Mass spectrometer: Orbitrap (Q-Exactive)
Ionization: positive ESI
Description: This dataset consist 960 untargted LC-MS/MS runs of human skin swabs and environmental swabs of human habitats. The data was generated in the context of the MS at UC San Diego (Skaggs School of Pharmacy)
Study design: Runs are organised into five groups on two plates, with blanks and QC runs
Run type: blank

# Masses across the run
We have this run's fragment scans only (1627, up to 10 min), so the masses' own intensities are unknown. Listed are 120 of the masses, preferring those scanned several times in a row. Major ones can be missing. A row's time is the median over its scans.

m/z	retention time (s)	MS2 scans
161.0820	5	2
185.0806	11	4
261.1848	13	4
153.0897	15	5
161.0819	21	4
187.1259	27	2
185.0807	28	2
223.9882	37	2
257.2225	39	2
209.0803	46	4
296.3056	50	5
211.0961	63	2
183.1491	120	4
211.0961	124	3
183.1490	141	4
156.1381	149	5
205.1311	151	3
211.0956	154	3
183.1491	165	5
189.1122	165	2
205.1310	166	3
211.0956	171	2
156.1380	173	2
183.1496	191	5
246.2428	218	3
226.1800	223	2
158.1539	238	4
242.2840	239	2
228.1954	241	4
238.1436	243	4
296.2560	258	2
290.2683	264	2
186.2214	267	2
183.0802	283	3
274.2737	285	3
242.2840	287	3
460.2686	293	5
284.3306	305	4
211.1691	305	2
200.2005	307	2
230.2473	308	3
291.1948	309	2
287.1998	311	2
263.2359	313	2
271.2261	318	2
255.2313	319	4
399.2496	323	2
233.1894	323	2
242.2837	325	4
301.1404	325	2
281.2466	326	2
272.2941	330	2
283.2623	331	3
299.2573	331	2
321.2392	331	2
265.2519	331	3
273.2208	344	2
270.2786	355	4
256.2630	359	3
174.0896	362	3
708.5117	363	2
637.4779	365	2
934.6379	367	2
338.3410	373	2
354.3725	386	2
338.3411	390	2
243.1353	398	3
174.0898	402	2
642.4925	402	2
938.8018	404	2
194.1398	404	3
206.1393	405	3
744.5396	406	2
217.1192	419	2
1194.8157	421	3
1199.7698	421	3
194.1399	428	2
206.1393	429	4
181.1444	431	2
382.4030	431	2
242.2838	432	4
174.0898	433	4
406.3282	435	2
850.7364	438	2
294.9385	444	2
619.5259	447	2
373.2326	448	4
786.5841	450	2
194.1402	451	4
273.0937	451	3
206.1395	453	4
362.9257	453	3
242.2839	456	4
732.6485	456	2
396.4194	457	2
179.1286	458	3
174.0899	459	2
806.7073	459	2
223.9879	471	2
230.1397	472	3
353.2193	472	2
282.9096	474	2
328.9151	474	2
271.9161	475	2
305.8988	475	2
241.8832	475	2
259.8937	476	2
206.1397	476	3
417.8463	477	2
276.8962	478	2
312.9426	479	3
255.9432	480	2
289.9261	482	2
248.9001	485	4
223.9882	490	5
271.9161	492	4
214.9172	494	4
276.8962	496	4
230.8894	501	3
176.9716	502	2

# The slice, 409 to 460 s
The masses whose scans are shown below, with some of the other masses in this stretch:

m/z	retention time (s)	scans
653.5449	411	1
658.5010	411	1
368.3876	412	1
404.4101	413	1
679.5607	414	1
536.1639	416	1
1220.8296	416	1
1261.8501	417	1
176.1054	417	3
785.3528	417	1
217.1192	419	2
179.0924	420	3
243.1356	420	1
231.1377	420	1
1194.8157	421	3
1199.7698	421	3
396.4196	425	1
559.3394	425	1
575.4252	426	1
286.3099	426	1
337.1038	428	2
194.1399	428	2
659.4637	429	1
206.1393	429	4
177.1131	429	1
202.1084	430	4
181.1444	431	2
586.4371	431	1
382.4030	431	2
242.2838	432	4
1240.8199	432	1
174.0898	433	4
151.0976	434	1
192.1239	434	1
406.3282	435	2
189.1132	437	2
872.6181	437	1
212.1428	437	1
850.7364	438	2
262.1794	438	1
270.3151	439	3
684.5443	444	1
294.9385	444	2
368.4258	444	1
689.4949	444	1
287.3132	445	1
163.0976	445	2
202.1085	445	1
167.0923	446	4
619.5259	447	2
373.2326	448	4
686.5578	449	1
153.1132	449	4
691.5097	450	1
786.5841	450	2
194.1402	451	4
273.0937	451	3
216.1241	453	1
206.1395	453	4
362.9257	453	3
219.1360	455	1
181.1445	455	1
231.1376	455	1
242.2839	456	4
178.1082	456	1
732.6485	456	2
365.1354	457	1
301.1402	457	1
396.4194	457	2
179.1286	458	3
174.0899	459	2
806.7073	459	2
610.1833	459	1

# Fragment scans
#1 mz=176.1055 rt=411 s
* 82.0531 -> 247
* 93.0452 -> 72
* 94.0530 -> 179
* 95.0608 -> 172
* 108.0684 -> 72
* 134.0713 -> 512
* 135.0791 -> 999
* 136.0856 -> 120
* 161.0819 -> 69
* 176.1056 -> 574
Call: By mass alone: 134.0713 C7H8N3+. Formula: undetermined. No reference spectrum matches.

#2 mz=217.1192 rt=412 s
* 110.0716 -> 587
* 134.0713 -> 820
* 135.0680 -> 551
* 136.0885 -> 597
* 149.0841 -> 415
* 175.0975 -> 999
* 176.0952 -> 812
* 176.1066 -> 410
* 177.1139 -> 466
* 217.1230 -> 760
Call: By mass alone: 134.0713 C7H8N3+, 110.0716 C5H8N3+. Possible markers: 110.0716 (histidine immonium). Formula: undetermined. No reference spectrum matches.

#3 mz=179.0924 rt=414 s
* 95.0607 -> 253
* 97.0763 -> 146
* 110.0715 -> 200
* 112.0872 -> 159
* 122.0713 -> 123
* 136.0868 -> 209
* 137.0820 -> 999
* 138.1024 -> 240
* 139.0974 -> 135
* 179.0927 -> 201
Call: Likely formula C8H10N4O ([M+H]+, ion C8H11N4O+).
Fragment ions:
- 95.0607 C5H7N2+ (loss of C3H4N2O)
- 97.0763 C5H9N2+ (loss of C3H2N2O)
- 110.0715 C5H8N3+ (loss of C3H3NO)
- 112.0872 C5H10N3+ (loss of C3HNO)
- 122.0713 C6H8N3+ (loss of C2H3NO)
- 136.0868 C7H10N3+ (loss of HNCO)
- 137.0820 C6H9N4+ (loss of C2H2O)
- 179.0927 precursor

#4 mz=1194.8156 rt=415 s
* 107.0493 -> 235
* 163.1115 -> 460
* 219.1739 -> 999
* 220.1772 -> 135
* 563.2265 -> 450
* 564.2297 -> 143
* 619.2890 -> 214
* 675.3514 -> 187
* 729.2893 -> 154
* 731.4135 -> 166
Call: [M+NH4]+ of C73H108O12, probably Antioxidant 1010, CC(C)(C)c1cc(CCC(=O)OCC(COC(=O)CCc2cc(C(C)(C)C)c(O)c(C(C)(C)C)c2)(COC(=O)CCc2cc(C(C)(C)C)c(O)c(C(C)(C)C)c2)COC(=O)CCc2cc(C(C)(C)C)c(O)c(C(C)(C)C)c2)cc(C(C)(C)C)c1O.
Ranked candidates for C73H108O12 [M+NH4]+:
- Antioxidant 1010, CC(C)(C)c1cc(CCC(=O)OCC(COC(=O)CCc2cc(C(C)(C)C)c(O)c(C(C)(C)C)c2)(COC(=O)CCc2cc(C(C)(C)C)c(O)c(C(C)(C)C)c2)COC(=O)CCc2cc(C(C)(C)C)c(O)c(C(C)(C)C)c2)cc(C(C)(C)C)c1O: 84%
- something else: 16%
Fragment ions:
- 107.0493 C7H7O+ hydroxybenzyl
- 163.1115 C11H15O+
- 219.1739 C15H23O+ (piece *Cc1cc(C(C)(C)C)c(O)c(C(C)(C)C)c1)
- 675.3514 C40H51O9+
- 729.2893 C41H45O12+
- 731.4135 C44H59O9+

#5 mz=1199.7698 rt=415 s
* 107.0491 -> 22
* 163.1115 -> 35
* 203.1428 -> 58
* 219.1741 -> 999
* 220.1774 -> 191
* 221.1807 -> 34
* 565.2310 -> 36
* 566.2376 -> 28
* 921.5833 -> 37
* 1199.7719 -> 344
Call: Elutes with scan 4, and together they fit one molecule, C73H108O12, as [M+NH4]+ there and [M+Na]+ here. Best structure, with high confidence: Antioxidant 1010, CC(C)(C)c1cc(CCC(=O)OCC(COC(=O)CCc2cc(C(C)(C)C)c(O)c(C(C)(C)C)c2)(COC(=O)CCc2cc(C(C)(C)C)c(O)c(C(C)(C)C)c2)COC(=O)CCc2cc(C(C)(C)C)c(O)c(C(C)(C)C)c2)cc(C(C)(C)C)c1O (C73H108O12, [M+Na]+).
Ranked candidates for C73H108O12 [M+Na]+:
- Antioxidant 1010, CC(C)(C)c1cc(CCC(=O)OCC(COC(=O)CCc2cc(C(C)(C)C)c(O)c(C(C)(C)C)c2)(COC(=O)CCc2cc(C(C)(C)C)c(O)c(C(C)(C)C)c2)COC(=O)CCc2cc(C(C)(C)C)c(O)c(C(C)(C)C)c2)cc(C(C)(C)C)c1O: 95%
- something else: 5%
Fragment ions:
- 203.1428 C14H19O+
- 219.1741 C15H23O+ (piece *Cc1cc(C(C)(C)C)c(O)c(C(C)(C)C)c1)
- 1199.7719 precursor

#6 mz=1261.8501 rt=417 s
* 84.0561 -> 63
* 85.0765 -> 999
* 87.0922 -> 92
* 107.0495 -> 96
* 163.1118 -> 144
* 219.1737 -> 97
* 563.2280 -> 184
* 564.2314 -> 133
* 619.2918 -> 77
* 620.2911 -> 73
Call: By mass alone: 107.0495 C7H7O+, 87.0922 C4H11N2+, 85.0765 C4H9N2+. Formula: undetermined. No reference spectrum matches.

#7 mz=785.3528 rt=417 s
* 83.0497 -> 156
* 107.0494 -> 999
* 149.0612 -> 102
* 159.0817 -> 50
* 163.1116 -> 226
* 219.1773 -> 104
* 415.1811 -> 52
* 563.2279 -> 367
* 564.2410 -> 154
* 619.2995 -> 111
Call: By mass alone: 107.0494 C7H7O+, 83.0497 C5H7O+. Formula: undetermined. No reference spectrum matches.

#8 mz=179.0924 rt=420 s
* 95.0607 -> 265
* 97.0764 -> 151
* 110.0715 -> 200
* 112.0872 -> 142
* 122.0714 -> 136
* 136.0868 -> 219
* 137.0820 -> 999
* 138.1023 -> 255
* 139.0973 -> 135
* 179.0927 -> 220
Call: Likely formula C8H10N4O ([M+H]+, ion C8H11N4O+).
Fragment ions:
- 95.0607 C5H7N2+ (loss of C3H4N2O)
- 97.0764 C5H9N2+ (loss of C3H2N2O)
- 110.0715 C5H8N3+ (loss of C3H3NO)
- 112.0872 C5H10N3+ (loss of C3HNO)
- 122.0714 C6H8N3+ (loss of C2H3NO)
- 136.0868 C7H10N3+ (loss of HNCO)
- 137.0820 C6H9N4+ (loss of C2H2O)
- 179.0927 precursor

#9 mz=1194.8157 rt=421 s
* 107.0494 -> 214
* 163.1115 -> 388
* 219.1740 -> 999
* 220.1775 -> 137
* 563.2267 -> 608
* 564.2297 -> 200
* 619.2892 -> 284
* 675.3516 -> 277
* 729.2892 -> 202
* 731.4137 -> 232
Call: [M+NH4]+ of C73H108O12, probably Antioxidant 1010, CC(C)(C)c1cc(CCC(=O)OCC(COC(=O)CCc2cc(C(C)(C)C)c(O)c(C(C)(C)C)c2)(COC(=O)CCc2cc(C(C)(C)C)c(O)c(C(C)(C)C)c2)COC(=O)CCc2cc(C(C)(C)C)c(O)c(C(C)(C)C)c2)cc(C(C)(C)C)c1O.
Ranked candidates for C73H108O12 [M+NH4]+:
- Antioxidant 1010, CC(C)(C)c1cc(CCC(=O)OCC(COC(=O)CCc2cc(C(C)(C)C)c(O)c(C(C)(C)C)c2)(COC(=O)CCc2cc(C(C)(C)C)c(O)c(C(C)(C)C)c2)COC(=O)CCc2cc(C(C)(C)C)c(O)c(C(C)(C)C)c2)cc(C(C)(C)C)c1O: 84%
- something else: 16%
Fragment ions:
- 107.0494 C7H7O+ hydroxybenzyl
- 163.1115 C11H15O+
- 219.1740 C15H23O+ (piece *Cc1cc(C(C)(C)C)c(O)c(C(C)(C)C)c1)
- 675.3516 C40H51O9+
- 729.2892 C41H45O12+
- 731.4137 C44H59O9+

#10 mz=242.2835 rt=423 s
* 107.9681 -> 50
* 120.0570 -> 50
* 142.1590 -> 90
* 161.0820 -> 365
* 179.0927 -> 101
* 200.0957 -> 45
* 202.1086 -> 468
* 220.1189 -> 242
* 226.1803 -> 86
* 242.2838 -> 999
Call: Best ion formula, uncertain: C16H36N+. Some main peaks are unassigned, so the spectrum may be mixed.

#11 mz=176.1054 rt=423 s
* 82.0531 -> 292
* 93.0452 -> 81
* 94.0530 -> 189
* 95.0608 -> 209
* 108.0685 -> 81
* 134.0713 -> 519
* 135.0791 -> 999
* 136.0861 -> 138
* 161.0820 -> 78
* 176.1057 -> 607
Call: By mass alone: 134.0713 C7H8N3+. Formula: undetermined. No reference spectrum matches.

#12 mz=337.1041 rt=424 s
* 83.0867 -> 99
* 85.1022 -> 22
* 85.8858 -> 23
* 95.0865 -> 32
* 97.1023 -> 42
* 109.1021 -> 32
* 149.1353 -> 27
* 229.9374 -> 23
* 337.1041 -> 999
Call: Best ion formula, uncertain: C18H18NaO5+.
Fragment ions:
- 83.0867 C6H11+
- 85.1022 C6H13+
- 95.0865 C7H11+
- 97.1023 C7H13+
- 109.1021 C8H13+
- 337.1041 precursor

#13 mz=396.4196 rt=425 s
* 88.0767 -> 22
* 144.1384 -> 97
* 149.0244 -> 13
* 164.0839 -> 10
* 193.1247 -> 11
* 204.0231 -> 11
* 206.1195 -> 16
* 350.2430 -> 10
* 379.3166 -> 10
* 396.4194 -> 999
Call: By mass alone: 88.0767 C4H10NO+. Tentative formulas, best first: C26H54NO+ 0.31. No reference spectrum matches.

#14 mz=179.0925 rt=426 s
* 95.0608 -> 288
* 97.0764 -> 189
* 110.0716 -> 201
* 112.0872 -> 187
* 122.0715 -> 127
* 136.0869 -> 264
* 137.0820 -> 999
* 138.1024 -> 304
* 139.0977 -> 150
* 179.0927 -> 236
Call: Likely formula C8H10N4O ([M+H]+, ion C8H11N4O+).
Fragment ions:
- 95.0608 C5H7N2+ (loss of C3H4N2O)
- 97.0764 C5H9N2+ (loss of C3H2N2O)
- 110.0716 C5H8N3+ (loss of C3H3NO)
- 112.0872 C5H10N3+ (loss of C3HNO)
- 122.0715 C6H8N3+ (loss of C2H3NO)
- 136.0869 C7H10N3+ (loss of HNCO)
- 137.0820 C6H9N4+ (loss of C2H2O)
- 179.0927 precursor

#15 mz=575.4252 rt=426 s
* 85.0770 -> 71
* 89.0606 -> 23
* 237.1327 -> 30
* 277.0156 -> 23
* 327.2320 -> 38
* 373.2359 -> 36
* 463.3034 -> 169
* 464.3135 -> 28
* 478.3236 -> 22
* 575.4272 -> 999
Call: By mass alone: 89.0606 C4H9O2+, 85.0770 C4H9N2+. Tentative formulas, best first: C30H59N2O8+ 0.14. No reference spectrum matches.

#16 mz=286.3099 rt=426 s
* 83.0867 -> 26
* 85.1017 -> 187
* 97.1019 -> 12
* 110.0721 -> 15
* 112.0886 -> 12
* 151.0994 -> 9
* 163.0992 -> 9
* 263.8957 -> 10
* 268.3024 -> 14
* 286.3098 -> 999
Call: Composition C18H40NO+; not identified further.
Fragment ions:
- 83.0867 C6H11+
- 85.1017 C6H13+
- 97.1019 C7H13+
- 286.3098 precursor

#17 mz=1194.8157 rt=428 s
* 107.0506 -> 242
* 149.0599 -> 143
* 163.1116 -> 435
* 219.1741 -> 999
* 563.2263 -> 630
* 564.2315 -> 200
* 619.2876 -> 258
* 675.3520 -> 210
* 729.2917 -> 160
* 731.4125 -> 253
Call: [M+NH4]+ of C73H108O12, probably Antioxidant 1010, CC(C)(C)c1cc(CCC(=O)OCC(COC(=O)CCc2cc(C(C)(C)C)c(O)c(C(C)(C)C)c2)(COC(=O)CCc2cc(C(C)(C)C)c(O)c(C(C)(C)C)c2)COC(=O)CCc2cc(C(C)(C)C)c(O)c(C(C)(C)C)c2)cc(C(C)(C)C)c1O. Another ion of the same compound would help confirm this.
Fragment ions:
- 149.0599 C9H9O2+
- 163.1116 C11H15O+
- 219.1741 C15H23O+ (piece *Cc1cc(C(C)(C)C)c(O)c(C(C)(C)C)c1)
- 675.3520 C40H51O9+
- 729.2917 C41H45O12+

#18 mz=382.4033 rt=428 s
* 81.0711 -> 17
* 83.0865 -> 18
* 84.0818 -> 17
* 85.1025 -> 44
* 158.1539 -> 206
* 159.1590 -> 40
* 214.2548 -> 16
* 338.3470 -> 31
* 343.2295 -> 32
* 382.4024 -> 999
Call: Tentative formulas, best first: C25H52NO+ 0.54. If right, neutral C25H51NO, [M+H]+. Assuming C25H52NO+: assigned ions: 158.1539 C9H20NO+, 84.0818 C5H10N+, 83.0865 C6H11+. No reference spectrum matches.

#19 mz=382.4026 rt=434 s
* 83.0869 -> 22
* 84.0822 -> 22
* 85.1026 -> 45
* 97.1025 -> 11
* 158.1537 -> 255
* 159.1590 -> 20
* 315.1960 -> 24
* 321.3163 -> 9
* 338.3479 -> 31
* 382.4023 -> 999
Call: Tentative formulas, best first: C25H52NO+ 0.29. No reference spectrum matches.

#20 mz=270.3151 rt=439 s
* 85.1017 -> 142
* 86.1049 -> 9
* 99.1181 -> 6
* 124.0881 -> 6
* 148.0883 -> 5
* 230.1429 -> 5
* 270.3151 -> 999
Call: Composition C18H40N+; not identified further. Likely class: Organonitrogen compounds.
Fragment ions:
- 85.1017 C6H13+ (loss of C12H27N)
- 99.1181 C7H15+ (loss of C11H25N)
- 270.3151 precursor

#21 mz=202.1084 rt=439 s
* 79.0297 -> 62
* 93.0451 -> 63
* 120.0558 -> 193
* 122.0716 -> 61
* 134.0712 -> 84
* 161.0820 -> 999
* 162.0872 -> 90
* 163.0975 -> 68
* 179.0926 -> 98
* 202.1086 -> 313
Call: Composition C10H12N5+; not identified further.
Fragment ions:
- 79.0297 C4H3N2+ (loss of C6H9N3)
- 93.0451 C5H5N2+ (loss of C5H7N3)
- 120.0558 C6H6N3+ (loss of C4H6N2)
- 122.0716 C6H8N3+ (loss of C4H4N2)
- 134.0712 C7H8N3+ (loss of C3H4N2)
- 161.0820 C8H9N4+ (loss of C2H3N)
- 163.0975 C8H11N4+ (loss of C2HN)
- 202.1086 precursor

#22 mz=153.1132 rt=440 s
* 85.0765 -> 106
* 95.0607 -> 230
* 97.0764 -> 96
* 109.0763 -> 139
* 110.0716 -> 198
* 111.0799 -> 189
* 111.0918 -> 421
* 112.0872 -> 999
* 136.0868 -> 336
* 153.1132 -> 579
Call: Composition C7H13N4+; not identified further.
Fragment ions:
- 85.0765 C4H9N2+ (loss of C3H4N2)
- 95.0607 C5H7N2+ (loss of C2H6N2)
- 97.0764 C5H9N2+ (loss of C2H4N2)
- 109.0763 C6H9N2+ (loss of CH4N2)
- 110.0716 C5H8N3+ (loss of C2H5N)
- 111.0918 C6H11N2+ (loss of CH2N2)
- 112.0872 C5H10N3+ (loss of C2H3N)
- 136.0868 C7H10N3+ (loss of NH3)
- 153.1132 precursor

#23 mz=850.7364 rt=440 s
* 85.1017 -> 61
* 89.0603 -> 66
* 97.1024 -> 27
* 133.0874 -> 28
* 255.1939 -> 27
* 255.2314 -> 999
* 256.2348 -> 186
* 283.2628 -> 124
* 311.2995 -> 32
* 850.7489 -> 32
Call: By mass alone: 89.0603 C4H9O2+, 85.1017 C6H13+. Formula: undetermined. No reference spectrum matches.

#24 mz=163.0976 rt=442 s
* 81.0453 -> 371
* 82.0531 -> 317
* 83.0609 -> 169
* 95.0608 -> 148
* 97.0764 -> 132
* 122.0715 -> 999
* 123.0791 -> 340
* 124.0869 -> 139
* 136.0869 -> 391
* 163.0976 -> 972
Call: Composition C8H11N4+; not identified further.
Fragment ions:
- 81.0453 C4H5N2+ (loss of C4H6N2)
- 83.0609 C4H7N2+ (loss of C4H4N2)
- 95.0608 C5H7N2+ (loss of C3H4N2)
- 97.0764 C5H9N2+ (loss of C3H2N2)
- 122.0715 C6H8N3+ (loss of C2H3N)
- 123.0791 C6H9N3+•
- 124.0869 C6H10N3+ (loss of C2HN)
- 136.0869 C7H10N3+ (loss of HCN)
- 163.0976 precursor

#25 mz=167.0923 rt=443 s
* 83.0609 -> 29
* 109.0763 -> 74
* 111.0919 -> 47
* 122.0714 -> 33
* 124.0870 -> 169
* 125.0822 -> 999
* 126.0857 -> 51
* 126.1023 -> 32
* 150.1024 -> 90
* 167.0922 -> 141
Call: Likely formula C7H10N4O ([M+H]+, ion C7H11N4O+). Likely class: Organonitrogen compounds.
Ranked candidates for C7H10N4O [M+H]+:
- CC(=O)Nc1nc(C)nc(C)n1 (in silico): 6%
- CC(=O)Nc1nnc(C)c(C)n1 (in silico): 5%
- N-[6-(methylamino)pyrimidin-4-yl]acetamide, CNc1cc(NC(C)=O)ncn1: 4%
- something else: 85%
Fragment ions:
- 109.0763 C6H9N2+ (loss of CH2N2O)
- 111.0919 C6H11N2+ (loss of CN2O)
- 124.0870 C6H10N3+ (loss of HNCO)
- 125.0822 C5H9N4+ (loss of C2H2O)
- 167.0922 precursor

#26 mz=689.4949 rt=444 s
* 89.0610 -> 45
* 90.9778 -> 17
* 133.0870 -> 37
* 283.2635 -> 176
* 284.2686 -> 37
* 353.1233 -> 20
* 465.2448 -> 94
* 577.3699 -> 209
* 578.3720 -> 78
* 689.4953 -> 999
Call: By mass alone: 133.0870 C6H13O3+. Possible markers: 133.0870 (polyethylene glycol unit). Formula: undetermined. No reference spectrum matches.

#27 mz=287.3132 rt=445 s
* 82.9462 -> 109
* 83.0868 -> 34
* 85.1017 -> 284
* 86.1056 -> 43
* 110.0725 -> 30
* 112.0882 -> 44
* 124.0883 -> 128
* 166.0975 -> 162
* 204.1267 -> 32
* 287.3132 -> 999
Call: Best ion formula, uncertain: C18H40NO+. The selected precursor is its M+1 isotope peak.

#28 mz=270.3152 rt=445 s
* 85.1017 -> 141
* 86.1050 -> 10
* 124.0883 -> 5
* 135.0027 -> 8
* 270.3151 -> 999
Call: Composition C18H40N+; not identified further. Likely class: Organonitrogen compounds.
Fragment ions:
- 85.1017 C6H13+ (loss of C12H27N)
- 270.3151 precursor

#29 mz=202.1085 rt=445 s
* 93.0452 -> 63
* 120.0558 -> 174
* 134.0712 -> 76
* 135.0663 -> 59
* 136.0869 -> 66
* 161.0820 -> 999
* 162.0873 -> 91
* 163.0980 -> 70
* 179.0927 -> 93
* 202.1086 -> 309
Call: Composition C10H12N5+; not identified further.
Fragment ions:
- 93.0452 C5H5N2+ (loss of C5H7N3)
- 120.0558 C6H6N3+ (loss of C4H6N2)
- 134.0712 C7H8N3+ (loss of C3H4N2)
- 135.0663 C6H7N4+ (loss of C4H5N)
- 136.0869 C7H10N3+ (loss of C3H2N2)
- 161.0820 C8H9N4+ (loss of C2H3N)
- 163.0980 C8H11N4+ (loss of C2HN)
- 202.1086 precursor

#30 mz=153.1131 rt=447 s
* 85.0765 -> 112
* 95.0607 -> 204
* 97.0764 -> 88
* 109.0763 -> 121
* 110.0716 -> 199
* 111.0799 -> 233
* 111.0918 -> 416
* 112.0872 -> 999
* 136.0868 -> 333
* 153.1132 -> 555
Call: Composition C7H13N4+; not identified further.
Fragment ions:
- 85.0765 C4H9N2+ (loss of C3H4N2)
- 95.0607 C5H7N2+ (loss of C2H6N2)
- 97.0764 C5H9N2+ (loss of C2H4N2)
- 109.0763 C6H9N2+ (loss of CH4N2)
- 110.0716 C5H8N3+ (loss of C2H5N)
- 111.0918 C6H11N2+ (loss of CH2N2)
- 112.0872 C5H10N3+ (loss of C2H3N)
- 136.0868 C7H10N3+ (loss of NH3)
- 153.1132 precursor

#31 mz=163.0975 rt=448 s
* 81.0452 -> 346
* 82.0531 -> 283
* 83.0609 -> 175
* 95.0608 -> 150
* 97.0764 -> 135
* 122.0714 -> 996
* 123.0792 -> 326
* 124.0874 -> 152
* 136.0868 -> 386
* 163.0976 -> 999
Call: Composition C8H11N4+; not identified further.
Fragment ions:
- 81.0452 C4H5N2+ (loss of C4H6N2)
- 83.0609 C4H7N2+ (loss of C4H4N2)
- 95.0608 C5H7N2+ (loss of C3H4N2)
- 97.0764 C5H9N2+ (loss of C3H2N2)
- 122.0714 C6H8N3+ (loss of C2H3N)
- 123.0792 C6H9N3+•
- 124.0874 C6H10N3+ (loss of C2HN)
- 136.0868 C7H10N3+ (loss of HCN)
- 163.0976 precursor

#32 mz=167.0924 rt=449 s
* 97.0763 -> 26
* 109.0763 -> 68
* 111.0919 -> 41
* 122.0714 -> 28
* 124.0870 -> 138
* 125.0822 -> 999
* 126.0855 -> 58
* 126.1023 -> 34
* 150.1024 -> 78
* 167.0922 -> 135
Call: Likely formula C7H10N4O ([M+H]+, ion C7H11N4O+).
Ranked candidates for C7H10N4O [M+H]+:
- CC(=O)Nc1nc(C)nc(C)n1 (in silico): 6%
- CC(=O)Nc1nnc(C)c(C)n1 (in silico): 5%
- N-[6-(methylamino)pyrimidin-4-yl]acetamide, CNc1cc(NC(C)=O)ncn1: 4%
- something else: 85%
Fragment ions:
- 109.0763 C6H9N2+ (loss of CH2N2O)
- 111.0919 C6H11N2+ (loss of CN2O)
- 124.0870 C6H10N3+ (loss of HNCO)
- 125.0822 C5H9N4+ (loss of C2H2O)
- 167.0922 precursor

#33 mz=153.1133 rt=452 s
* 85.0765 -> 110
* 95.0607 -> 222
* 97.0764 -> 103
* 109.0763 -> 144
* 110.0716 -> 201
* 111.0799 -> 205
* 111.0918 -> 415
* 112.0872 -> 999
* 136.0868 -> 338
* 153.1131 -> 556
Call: Composition C7H13N4+; not identified further.
Fragment ions:
- 85.0765 C4H9N2+ (loss of C3H4N2)
- 95.0607 C5H7N2+ (loss of C2H6N2)
- 97.0764 C5H9N2+ (loss of C2H4N2)
- 109.0763 C6H9N2+ (loss of CH4N2)
- 110.0716 C5H8N3+ (loss of C2H5N)
- 111.0918 C6H11N2+ (loss of CH2N2)
- 112.0872 C5H10N3+ (loss of C2H3N)
- 136.0868 C7H10N3+ (loss of NH3)
- 153.1131 precursor

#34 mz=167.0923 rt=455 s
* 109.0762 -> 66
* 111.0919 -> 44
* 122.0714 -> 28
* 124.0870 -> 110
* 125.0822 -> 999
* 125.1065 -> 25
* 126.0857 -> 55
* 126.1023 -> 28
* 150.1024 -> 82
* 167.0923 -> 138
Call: Likely formula C7H10N4O ([M+H]+, ion C7H11N4O+). Likely class: Organonitrogen compounds.
Ranked candidates for C7H10N4O [M+H]+:
- CC(=O)Nc1nc(C)nc(C)n1 (in silico): 6%
- CC(=O)Nc1nnc(C)c(C)n1 (in silico): 5%
- N-[6-(methylamino)pyrimidin-4-yl]acetamide, CNc1cc(NC(C)=O)ncn1: 4%
- something else: 85%
Fragment ions:
- 109.0762 C6H9N2+ (loss of CH2N2O)
- 111.0919 C6H11N2+ (loss of CN2O)
- 124.0870 C6H10N3+ (loss of HNCO)
- 125.0822 C5H9N4+ (loss of C2H2O)
- 167.0923 precursor

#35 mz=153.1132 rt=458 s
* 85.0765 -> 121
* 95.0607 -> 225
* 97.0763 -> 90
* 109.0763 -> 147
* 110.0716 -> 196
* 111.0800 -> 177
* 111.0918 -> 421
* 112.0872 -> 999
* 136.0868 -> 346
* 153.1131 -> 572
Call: Composition C7H13N4+; not identified further.
Fragment ions:
- 85.0765 C4H9N2+ (loss of C3H4N2)
- 95.0607 C5H7N2+ (loss of C2H6N2)
- 97.0763 C5H9N2+ (loss of C2H4N2)
- 109.0763 C6H9N2+ (loss of CH4N2)
- 110.0716 C5H8N3+ (loss of C2H5N)
- 111.0918 C6H11N2+ (loss of CH2N2)
- 112.0872 C5H10N3+ (loss of C2H3N)
- 136.0868 C7H10N3+ (loss of NH3)
- 153.1131 precursor

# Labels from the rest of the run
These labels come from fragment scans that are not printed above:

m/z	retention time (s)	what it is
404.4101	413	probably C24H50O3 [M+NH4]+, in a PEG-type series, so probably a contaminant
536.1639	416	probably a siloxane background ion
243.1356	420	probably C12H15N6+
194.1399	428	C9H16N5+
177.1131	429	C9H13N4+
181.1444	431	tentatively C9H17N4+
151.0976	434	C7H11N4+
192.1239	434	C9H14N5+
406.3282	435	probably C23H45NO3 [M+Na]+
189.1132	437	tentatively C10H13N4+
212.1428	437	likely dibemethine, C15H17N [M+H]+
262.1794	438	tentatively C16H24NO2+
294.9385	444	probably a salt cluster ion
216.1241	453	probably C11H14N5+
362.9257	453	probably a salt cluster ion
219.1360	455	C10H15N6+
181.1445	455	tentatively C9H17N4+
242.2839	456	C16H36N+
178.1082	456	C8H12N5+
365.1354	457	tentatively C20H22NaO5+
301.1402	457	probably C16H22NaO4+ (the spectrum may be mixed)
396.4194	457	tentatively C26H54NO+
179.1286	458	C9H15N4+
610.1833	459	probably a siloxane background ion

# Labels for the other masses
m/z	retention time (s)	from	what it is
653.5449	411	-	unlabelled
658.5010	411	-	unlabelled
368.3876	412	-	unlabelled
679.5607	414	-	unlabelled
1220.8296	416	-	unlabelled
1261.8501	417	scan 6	unlabelled
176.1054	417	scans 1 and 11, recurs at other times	unlabelled (perhaps background, or a peak's tail)
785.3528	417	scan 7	unlabelled
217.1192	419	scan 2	unlabelled
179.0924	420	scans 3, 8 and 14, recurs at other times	probably C8H10N4O [M+H]+ (perhaps background, or a peak's tail)
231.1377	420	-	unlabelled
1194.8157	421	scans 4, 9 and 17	likely Antioxidant 1010, C73H108O12 [M+NH4]+, usually a lab contaminant
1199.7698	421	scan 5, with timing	probably [M+Na]+ of the molecule that gives 1194.8157 (likely Antioxidant 1010), usually a lab contaminant
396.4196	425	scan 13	unlabelled
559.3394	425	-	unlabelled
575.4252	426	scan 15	unlabelled
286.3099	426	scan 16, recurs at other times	C18H40NO+ (perhaps background, or a peak's tail)
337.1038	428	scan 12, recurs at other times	tentatively C18H18NaO5+ (perhaps background, or a peak's tail)
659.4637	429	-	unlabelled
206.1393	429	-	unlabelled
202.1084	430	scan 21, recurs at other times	C10H12N5+ (perhaps background, or a peak's tail)
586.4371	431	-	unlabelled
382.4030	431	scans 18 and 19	unlabelled
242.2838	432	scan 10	tentatively C16H36N+ (the spectrum may be mixed)
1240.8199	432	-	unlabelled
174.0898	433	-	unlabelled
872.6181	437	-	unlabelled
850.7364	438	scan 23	unlabelled
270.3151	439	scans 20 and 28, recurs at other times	C18H40N+ (perhaps background, or a peak's tail)
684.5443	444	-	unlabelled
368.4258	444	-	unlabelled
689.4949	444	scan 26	unlabelled
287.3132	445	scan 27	perhaps an isotope peak of C18H40NO+
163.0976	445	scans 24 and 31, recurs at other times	C8H11N4+ (perhaps background, or a peak's tail)
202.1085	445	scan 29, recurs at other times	C10H12N5+ (perhaps background, or a peak's tail)
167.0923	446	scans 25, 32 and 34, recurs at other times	probably C7H10N4O [M+H]+ (perhaps background, or a peak's tail)
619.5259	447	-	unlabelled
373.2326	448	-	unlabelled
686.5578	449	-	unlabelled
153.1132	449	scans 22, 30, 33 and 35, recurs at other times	C7H13N4+ (perhaps background, or a peak's tail)
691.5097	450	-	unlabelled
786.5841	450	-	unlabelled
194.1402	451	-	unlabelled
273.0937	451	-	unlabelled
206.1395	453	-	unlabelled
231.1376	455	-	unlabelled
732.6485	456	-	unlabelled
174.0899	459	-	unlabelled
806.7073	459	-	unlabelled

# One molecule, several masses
- At 421 s, 2 masses probably come from one molecule, likely Antioxidant 1010 (C73H108O12), usually a lab contaminant: 1194.8157 [M+NH4]+ and 1199.7698 [M+Na]+.